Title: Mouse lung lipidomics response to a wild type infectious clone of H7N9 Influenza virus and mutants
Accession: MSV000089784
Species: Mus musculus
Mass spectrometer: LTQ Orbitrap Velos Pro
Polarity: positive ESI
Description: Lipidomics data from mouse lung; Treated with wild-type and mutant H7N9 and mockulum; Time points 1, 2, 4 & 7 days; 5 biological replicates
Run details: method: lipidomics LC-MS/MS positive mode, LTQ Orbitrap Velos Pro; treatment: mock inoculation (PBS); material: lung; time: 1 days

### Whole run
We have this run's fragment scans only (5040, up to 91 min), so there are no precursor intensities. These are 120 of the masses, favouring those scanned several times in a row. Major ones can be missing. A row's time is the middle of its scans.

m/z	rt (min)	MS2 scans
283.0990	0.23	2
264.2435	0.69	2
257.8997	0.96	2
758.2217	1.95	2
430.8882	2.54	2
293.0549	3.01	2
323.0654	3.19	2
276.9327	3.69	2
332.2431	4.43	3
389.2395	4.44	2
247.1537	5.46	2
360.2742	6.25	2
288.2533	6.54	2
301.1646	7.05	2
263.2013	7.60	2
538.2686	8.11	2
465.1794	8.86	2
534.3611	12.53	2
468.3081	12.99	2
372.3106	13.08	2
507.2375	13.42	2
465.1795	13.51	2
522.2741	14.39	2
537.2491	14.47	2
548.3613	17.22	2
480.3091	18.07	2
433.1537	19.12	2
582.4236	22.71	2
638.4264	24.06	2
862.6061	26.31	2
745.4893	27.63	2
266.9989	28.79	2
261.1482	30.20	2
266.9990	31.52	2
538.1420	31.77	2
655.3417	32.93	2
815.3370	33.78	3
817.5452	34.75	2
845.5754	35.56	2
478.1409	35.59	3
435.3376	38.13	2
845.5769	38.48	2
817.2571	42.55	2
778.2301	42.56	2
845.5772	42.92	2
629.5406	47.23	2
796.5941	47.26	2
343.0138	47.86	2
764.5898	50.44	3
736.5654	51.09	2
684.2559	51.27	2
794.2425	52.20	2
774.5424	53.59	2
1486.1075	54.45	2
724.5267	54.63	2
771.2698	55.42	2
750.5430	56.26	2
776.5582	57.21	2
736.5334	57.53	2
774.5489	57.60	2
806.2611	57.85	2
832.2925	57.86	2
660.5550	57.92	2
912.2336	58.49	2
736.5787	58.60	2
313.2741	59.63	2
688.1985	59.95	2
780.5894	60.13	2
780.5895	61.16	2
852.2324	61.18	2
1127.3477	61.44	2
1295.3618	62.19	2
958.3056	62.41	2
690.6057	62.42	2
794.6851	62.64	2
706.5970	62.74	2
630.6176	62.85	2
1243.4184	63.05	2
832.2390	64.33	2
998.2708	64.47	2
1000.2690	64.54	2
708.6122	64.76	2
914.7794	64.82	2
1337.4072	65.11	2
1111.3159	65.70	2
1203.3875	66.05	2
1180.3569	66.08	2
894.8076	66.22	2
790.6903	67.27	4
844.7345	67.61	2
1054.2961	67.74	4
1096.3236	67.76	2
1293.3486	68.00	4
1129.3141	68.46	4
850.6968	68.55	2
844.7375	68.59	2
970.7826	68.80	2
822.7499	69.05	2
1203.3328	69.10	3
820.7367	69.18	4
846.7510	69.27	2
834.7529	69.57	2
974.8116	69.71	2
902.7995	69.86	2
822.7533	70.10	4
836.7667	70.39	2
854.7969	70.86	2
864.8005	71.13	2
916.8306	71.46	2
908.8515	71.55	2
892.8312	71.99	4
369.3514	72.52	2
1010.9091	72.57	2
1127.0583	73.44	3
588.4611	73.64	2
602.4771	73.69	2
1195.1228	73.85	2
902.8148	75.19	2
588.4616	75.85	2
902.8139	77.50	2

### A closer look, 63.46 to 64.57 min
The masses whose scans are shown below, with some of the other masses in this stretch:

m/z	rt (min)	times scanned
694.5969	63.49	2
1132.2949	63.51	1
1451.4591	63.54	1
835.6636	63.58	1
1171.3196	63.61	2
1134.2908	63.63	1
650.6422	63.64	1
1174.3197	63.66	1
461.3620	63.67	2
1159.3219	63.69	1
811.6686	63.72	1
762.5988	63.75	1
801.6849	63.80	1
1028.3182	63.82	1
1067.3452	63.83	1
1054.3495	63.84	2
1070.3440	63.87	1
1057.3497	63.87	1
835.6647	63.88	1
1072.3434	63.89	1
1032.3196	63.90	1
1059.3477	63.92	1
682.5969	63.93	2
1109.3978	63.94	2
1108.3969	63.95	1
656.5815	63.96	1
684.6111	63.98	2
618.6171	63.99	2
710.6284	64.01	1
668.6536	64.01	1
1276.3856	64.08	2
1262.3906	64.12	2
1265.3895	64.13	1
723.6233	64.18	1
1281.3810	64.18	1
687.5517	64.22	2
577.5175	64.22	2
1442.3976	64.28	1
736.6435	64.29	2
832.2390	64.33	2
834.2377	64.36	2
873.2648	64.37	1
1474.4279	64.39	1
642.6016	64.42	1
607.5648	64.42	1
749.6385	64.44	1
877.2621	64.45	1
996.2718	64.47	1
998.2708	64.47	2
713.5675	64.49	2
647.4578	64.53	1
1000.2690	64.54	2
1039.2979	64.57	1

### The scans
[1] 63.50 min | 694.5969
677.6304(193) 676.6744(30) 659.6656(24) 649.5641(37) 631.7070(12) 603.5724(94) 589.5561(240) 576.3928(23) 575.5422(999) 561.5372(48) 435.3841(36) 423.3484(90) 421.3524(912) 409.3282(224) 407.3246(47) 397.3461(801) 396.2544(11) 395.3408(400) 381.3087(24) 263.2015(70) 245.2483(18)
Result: Ion formula C42H80NO6+; adduct and structure open. A better scan would help confirm this.
Peak assignments: 603.5724: C40H75O3+ (C2H5NO3 lost) | 589.5561: C39H73O3+ | 561.5372: C41H69+ | 423.3484: C26H47O4+ | 421.3524: C23H49O6+ | 263.2015: C17H27O2+

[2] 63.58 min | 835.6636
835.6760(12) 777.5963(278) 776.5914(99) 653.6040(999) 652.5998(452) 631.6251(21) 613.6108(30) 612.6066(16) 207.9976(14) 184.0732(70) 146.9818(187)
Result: [M+Na]+ of SM 42:2;O2, C47H93N2O6P.
Peak assignments: 835.6760: C47H93N2NaO6P+ precursor | 776.5914: C44H84NNaO6P+ (C3H9N lost) | 652.5998: C42H79NNaO2+ | 146.9818: C2H5NaO4P+

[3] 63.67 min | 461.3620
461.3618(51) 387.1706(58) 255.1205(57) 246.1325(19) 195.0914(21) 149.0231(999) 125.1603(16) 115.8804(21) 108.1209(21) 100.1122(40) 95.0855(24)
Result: Likely formula C29H48O4 ([M+H]+, ion C29H49O4+).
Peak assignments: 461.3618: C29H49O4+ precursor | 149.0231: C8H5O3+
Possible structures for C29H48O4 [M+H]+ (probability): 1-O-decyl 2-O-undecyl benzene-1,2-dicarboxylate, CCCCCCCCCCCOC(=O)c1ccccc1C(=O)OCCCCCCCCCC: 0.16 | 2-henicosoxycarbonylbenzoic acid, CCCCCCCCCCCCCCCCCCCCCOC(=O)c1ccccc1C(=O)O: 0.10 | 2-O-heptan-2-yl 1-O-tetradecyl benzene-1,2-dicarboxylate, CCCCCCCCCCCCCCOC(=O)c1ccccc1C(=O)OC(C)CCCCC: 0.03 | not listed: 0.71

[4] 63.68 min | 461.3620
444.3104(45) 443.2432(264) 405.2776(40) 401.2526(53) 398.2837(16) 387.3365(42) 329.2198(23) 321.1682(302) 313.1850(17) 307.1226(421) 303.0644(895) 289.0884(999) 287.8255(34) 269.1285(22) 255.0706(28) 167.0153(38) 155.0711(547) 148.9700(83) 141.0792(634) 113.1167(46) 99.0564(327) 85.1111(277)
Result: Ion formula C29H49O4+; adduct and structure open. A better scan would help confirm this. Much of the strong signal is not assigned to this ion.

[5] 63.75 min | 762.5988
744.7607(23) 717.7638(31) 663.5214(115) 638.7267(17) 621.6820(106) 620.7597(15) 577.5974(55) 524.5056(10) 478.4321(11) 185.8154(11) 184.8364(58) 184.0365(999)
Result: A weak lead: PC 34:0, C42H84NO8P, [M+H]+.
Peak assignments: 184.0365: C4H11NO5P+

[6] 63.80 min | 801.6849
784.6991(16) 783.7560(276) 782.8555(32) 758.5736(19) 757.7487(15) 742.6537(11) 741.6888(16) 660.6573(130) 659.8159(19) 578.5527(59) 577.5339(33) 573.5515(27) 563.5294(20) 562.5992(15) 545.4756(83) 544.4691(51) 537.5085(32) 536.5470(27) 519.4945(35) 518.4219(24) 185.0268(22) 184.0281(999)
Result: A weak lead: SM 41:1;O2, C46H93N2O6P, [M+H]+. This ion alone may not settle the call.
Peak assignments: 578.5527: C37H72NO3+ | 184.0281: C8H9O3P+•

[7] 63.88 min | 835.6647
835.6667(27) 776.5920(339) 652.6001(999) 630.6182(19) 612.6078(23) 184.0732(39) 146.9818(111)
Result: [M+Na]+ of SM 42:2;O2, C47H93N2O6P.
Peak assignments: 835.6667: C47H93N2NaO6P+ precursor | 776.5920: C44H84NNaO6P+ (C3H9N lost) | 146.9818: C2H5NaO4P+

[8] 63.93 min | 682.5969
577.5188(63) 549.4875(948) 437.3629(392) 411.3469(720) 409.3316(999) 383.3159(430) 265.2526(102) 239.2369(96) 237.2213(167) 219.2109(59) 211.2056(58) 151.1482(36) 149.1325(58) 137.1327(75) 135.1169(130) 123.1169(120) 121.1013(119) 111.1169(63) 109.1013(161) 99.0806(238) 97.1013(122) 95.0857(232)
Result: Level 3: TG 38:1 | C41H76O6 | [M+NH4]+. Sum composition; the individual chains are not resolved.
Peak assignments: 577.5188: C37H69O4+ | 549.4875: C35H65O4+ | 437.3629: C27H49O4+ | 411.3469: C25H47O4+ | 409.3316: C25H45O4+ | 383.3159: C23H43O4+ | 265.2526: C18H33O+ | 239.2369: C16H31O+ | 237.2213: C16H29O+ | 219.2109: C16H27+ | 211.2056: C14H27O+ | 149.1325: C11H17+ | 137.1327: C10H17+ | 135.1169: C10H15+ | 123.1169: C9H15+ | 121.1013: C9H13+ | 111.1169: C8H15+ | 109.1013: C8H13+ | 99.0806: C6H11O+ | 97.1013: C7H13+ | 95.0857: C7H11+

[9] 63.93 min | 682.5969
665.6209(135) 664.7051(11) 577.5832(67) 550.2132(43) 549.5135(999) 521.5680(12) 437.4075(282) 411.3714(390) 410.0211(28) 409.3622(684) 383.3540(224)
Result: Ion formula C41H80NO6+; adduct and structure open. Class: Glycerolipids. A better scan would help confirm this.

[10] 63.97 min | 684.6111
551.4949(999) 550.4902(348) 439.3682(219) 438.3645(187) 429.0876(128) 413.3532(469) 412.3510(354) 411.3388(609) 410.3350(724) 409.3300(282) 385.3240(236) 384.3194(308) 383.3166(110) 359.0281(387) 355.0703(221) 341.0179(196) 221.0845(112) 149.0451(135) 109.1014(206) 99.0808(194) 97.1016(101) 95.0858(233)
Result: Ion formula probably C41H82NO6+. A better scan would help confirm this.

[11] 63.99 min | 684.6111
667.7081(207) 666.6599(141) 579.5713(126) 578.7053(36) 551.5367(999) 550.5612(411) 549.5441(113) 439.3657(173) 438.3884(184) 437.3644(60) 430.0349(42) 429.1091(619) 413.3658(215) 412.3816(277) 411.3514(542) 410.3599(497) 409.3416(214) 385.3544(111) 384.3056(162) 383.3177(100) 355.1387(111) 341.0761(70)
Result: Ion formula probably C41H82NO6+.

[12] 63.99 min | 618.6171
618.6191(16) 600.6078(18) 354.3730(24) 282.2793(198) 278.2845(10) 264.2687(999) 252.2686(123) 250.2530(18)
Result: [M+H-H2O]+ of Cer 18:1;O2/23:0, C41H81NO3 (rule-based lipid annotation).
Peak assignments: 618.6191: C41H80NO2+ precursor | 282.2793: C18H36NO+ | 264.2687: C18H34N+ | 252.2686: C17H34N+

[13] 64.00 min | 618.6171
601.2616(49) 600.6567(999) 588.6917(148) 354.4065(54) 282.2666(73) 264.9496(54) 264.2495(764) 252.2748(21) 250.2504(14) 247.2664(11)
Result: Ion formula C41H80NO2+; adduct and structure open. A better scan would help confirm this. Much of the strong signal is not assigned to this ion.

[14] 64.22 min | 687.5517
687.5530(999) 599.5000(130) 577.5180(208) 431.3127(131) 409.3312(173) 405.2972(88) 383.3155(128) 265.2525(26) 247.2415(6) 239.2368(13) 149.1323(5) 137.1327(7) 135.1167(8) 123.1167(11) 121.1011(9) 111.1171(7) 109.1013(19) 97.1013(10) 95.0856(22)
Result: Likely formula C41H76O6 ([M+Na]+, ion C41H76NaO6+).
Peak assignments: 687.5530: C41H76NaO6+ precursor | 599.5000: C37H68NaO4+ (C4H8O2 lost) | 431.3127: C25H44NaO4+ | 409.3312: C25H45O4+ | 405.2972: C23H42NaO4+ | 383.3155: C23H43O4+ | 265.2525: C18H33O+ | 239.2368: C16H31O+ | 135.1167: C10H15+ | 123.1167: C9H15+ | 121.1011: C9H13+ | 109.1013: C8H13+ | 97.1013: C7H13+ | 95.0856: C7H11+

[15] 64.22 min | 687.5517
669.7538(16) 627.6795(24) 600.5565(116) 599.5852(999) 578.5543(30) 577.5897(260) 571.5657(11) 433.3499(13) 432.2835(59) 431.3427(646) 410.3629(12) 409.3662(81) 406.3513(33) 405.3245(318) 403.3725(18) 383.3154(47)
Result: Ion formula C41H76NaO6+; adduct and structure open. A better scan would help confirm this.

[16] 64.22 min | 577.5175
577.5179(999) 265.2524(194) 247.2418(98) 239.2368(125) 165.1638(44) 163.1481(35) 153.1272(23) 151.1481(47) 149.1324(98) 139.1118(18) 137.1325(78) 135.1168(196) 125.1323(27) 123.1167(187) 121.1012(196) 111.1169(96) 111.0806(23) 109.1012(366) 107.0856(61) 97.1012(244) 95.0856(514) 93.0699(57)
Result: Ion formula C37H69O4+; adduct and structure open.
Peak assignments: 577.5179: C37H69O4+ precursor | 265.2524: C18H33O+ | 247.2418: C18H31+ | 239.2368: C16H31O+ | 165.1638: C12H21+ | 163.1481: C12H19+ | 153.1272: C10H17O+ | 151.1481: C11H19+ | 149.1324: C11H17+ | 137.1325: C10H17+ | 135.1168: C10H15+ | 125.1323: C9H17+ | 123.1167: C9H15+ | 121.1012: C9H13+ | 111.1169: C8H15+ | 111.0806: C7H11O+ | 109.1012: C8H13+ | 107.0856: C8H11+ | 97.1012: C7H13+ | 95.0856: C7H11+ | 93.0699: C7H9+

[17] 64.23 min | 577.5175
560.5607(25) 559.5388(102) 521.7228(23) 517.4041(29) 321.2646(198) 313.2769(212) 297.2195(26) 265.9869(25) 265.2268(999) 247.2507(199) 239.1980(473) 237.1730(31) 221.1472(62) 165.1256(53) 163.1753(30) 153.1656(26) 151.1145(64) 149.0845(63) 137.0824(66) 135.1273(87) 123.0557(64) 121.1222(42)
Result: Ion formula C37H69O4+; adduct and structure open. A better scan would help confirm this.

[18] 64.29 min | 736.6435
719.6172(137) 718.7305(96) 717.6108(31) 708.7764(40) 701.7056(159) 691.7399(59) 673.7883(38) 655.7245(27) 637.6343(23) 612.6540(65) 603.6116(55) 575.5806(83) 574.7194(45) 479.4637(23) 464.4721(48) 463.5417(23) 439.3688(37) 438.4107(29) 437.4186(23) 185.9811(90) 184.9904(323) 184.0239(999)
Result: Ion formula probably C45H86NO6+.
Peak assignments: 719.6172: C45H83O6+ (NH3 lost) | 184.0239: C7H6NO5+

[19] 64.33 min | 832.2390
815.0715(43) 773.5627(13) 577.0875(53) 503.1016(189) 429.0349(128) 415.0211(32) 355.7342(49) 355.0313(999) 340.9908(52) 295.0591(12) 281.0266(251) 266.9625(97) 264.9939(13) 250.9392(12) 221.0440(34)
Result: Likely siloxane background ion. A better scan would help confirm this.

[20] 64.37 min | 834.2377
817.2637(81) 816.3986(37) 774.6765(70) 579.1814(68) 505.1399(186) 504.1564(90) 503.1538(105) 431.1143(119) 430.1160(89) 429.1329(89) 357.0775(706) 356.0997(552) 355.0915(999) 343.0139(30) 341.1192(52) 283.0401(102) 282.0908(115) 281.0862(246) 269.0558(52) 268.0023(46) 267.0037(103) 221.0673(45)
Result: Likely siloxane background ion. A better scan would help confirm this.

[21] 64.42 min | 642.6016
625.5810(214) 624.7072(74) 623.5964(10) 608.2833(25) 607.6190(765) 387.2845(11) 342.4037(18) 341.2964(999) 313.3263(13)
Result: Ion formula probably C39H80NO5+. Much of the strong signal is not assigned to this ion.

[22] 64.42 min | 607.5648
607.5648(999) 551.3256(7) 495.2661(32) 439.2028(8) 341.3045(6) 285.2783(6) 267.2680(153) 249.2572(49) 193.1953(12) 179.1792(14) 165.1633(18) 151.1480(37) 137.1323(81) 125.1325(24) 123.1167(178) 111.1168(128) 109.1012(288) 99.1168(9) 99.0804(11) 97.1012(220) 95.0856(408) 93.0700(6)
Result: Ion formula C39H75O4+; adduct and structure open. Class: Glycerolipids.
Peak assignments: 607.5648: C39H75O4+ precursor | 267.2680: C18H35O+ | 249.2572: C18H33+ | 165.1633: C12H21+ | 151.1480: C11H19+ | 137.1323: C10H17+ | 125.1325: C9H17+ | 123.1167: C9H15+ | 111.1168: C8H15+ | 109.1012: C8H13+ | 97.1012: C7H13+ | 95.0856: C7H11+

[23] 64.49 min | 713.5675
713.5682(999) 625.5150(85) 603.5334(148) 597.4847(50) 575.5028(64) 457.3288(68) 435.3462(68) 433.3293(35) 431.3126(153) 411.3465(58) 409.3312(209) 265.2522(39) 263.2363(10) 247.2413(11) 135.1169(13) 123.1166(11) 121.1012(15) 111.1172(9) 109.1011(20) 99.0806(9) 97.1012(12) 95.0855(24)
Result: Ion formula probably C43H78NaO6+.
Peak assignments: 713.5682: C43H78NaO6+ precursor | 625.5150: C39H70NaO4+ (C4H8O2 lost) | 597.4847: C37H66NaO4+ | 457.3288: C27H46NaO4+ | 433.3293: C25H46NaO4+ | 431.3126: C25H44NaO4+ | 411.3465: C25H47O4+ | 409.3312: C25H45O4+ | 265.2522: C18H33O+ | 263.2363: C18H31O+ | 247.2413: C18H31+ | 135.1169: C10H15+ | 123.1166: C9H15+ | 121.1012: C9H13+ | 111.1172: C8H15+ | 109.1011: C8H13+ | 99.0806: C6H11O+ | 97.1012: C7H13+ | 95.0855: C7H11+

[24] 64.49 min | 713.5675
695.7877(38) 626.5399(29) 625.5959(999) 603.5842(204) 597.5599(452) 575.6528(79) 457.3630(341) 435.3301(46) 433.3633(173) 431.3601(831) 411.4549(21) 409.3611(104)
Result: Ion formula C43H78NaO6+; adduct and structure open. A better scan would help confirm this.

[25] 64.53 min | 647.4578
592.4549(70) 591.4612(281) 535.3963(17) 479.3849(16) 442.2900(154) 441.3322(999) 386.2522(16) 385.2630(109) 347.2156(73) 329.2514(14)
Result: Ion formula C42H64O3P+; adduct and structure open. A better scan would help confirm this.

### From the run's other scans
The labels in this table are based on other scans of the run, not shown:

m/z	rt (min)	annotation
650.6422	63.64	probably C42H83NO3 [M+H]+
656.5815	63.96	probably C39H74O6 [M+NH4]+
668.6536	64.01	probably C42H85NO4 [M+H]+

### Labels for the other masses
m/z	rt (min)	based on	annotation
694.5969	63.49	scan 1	probably C42H80NO6+
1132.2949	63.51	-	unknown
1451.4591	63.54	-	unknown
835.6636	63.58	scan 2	SM 42:2;O2, C47H93N2O6P [M+Na]+
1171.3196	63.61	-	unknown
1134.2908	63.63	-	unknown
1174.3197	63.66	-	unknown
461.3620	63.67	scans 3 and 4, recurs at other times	probably C29H48O4 [M+H]+ (perhaps background, or a peak's tail)
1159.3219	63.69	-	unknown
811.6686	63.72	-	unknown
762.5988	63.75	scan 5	tentatively PC 34:0, C42H84NO8P [M+H]+
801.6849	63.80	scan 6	tentatively SM 41:1;O2, C46H93N2O6P [M+H]+
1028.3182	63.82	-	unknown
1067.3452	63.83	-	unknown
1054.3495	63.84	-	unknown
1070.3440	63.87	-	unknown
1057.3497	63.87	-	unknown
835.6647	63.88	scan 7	SM 42:2;O2, C47H93N2O6P [M+Na]+
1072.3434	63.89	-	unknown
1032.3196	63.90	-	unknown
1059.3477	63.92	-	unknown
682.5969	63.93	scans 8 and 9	TG 38:1, C41H76O6 [M+NH4]+
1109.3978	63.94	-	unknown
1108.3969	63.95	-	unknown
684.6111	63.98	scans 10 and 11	tentatively C41H82NO6+
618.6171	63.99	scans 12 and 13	Cer 18:1;O2/23:0, C41H81NO3 [M+H-H2O]+
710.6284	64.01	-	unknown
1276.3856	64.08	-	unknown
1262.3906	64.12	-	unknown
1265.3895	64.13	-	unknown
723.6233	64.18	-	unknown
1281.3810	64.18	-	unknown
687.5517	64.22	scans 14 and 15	probably C41H76O6 [M+Na]+
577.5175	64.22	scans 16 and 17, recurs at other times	C37H69O4+ (perhaps background, or a peak's tail)
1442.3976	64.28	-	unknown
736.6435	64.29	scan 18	tentatively C45H86NO6+
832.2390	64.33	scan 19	probably a siloxane background ion
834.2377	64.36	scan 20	probably a siloxane background ion
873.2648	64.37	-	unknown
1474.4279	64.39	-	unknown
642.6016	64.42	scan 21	tentatively C39H80NO5+ (the spectrum may be mixed)
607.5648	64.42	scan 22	C39H75O4+
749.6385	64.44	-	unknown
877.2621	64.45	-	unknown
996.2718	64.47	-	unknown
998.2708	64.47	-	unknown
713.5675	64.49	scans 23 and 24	tentatively C43H78NaO6+
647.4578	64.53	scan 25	probably C42H64O3P+
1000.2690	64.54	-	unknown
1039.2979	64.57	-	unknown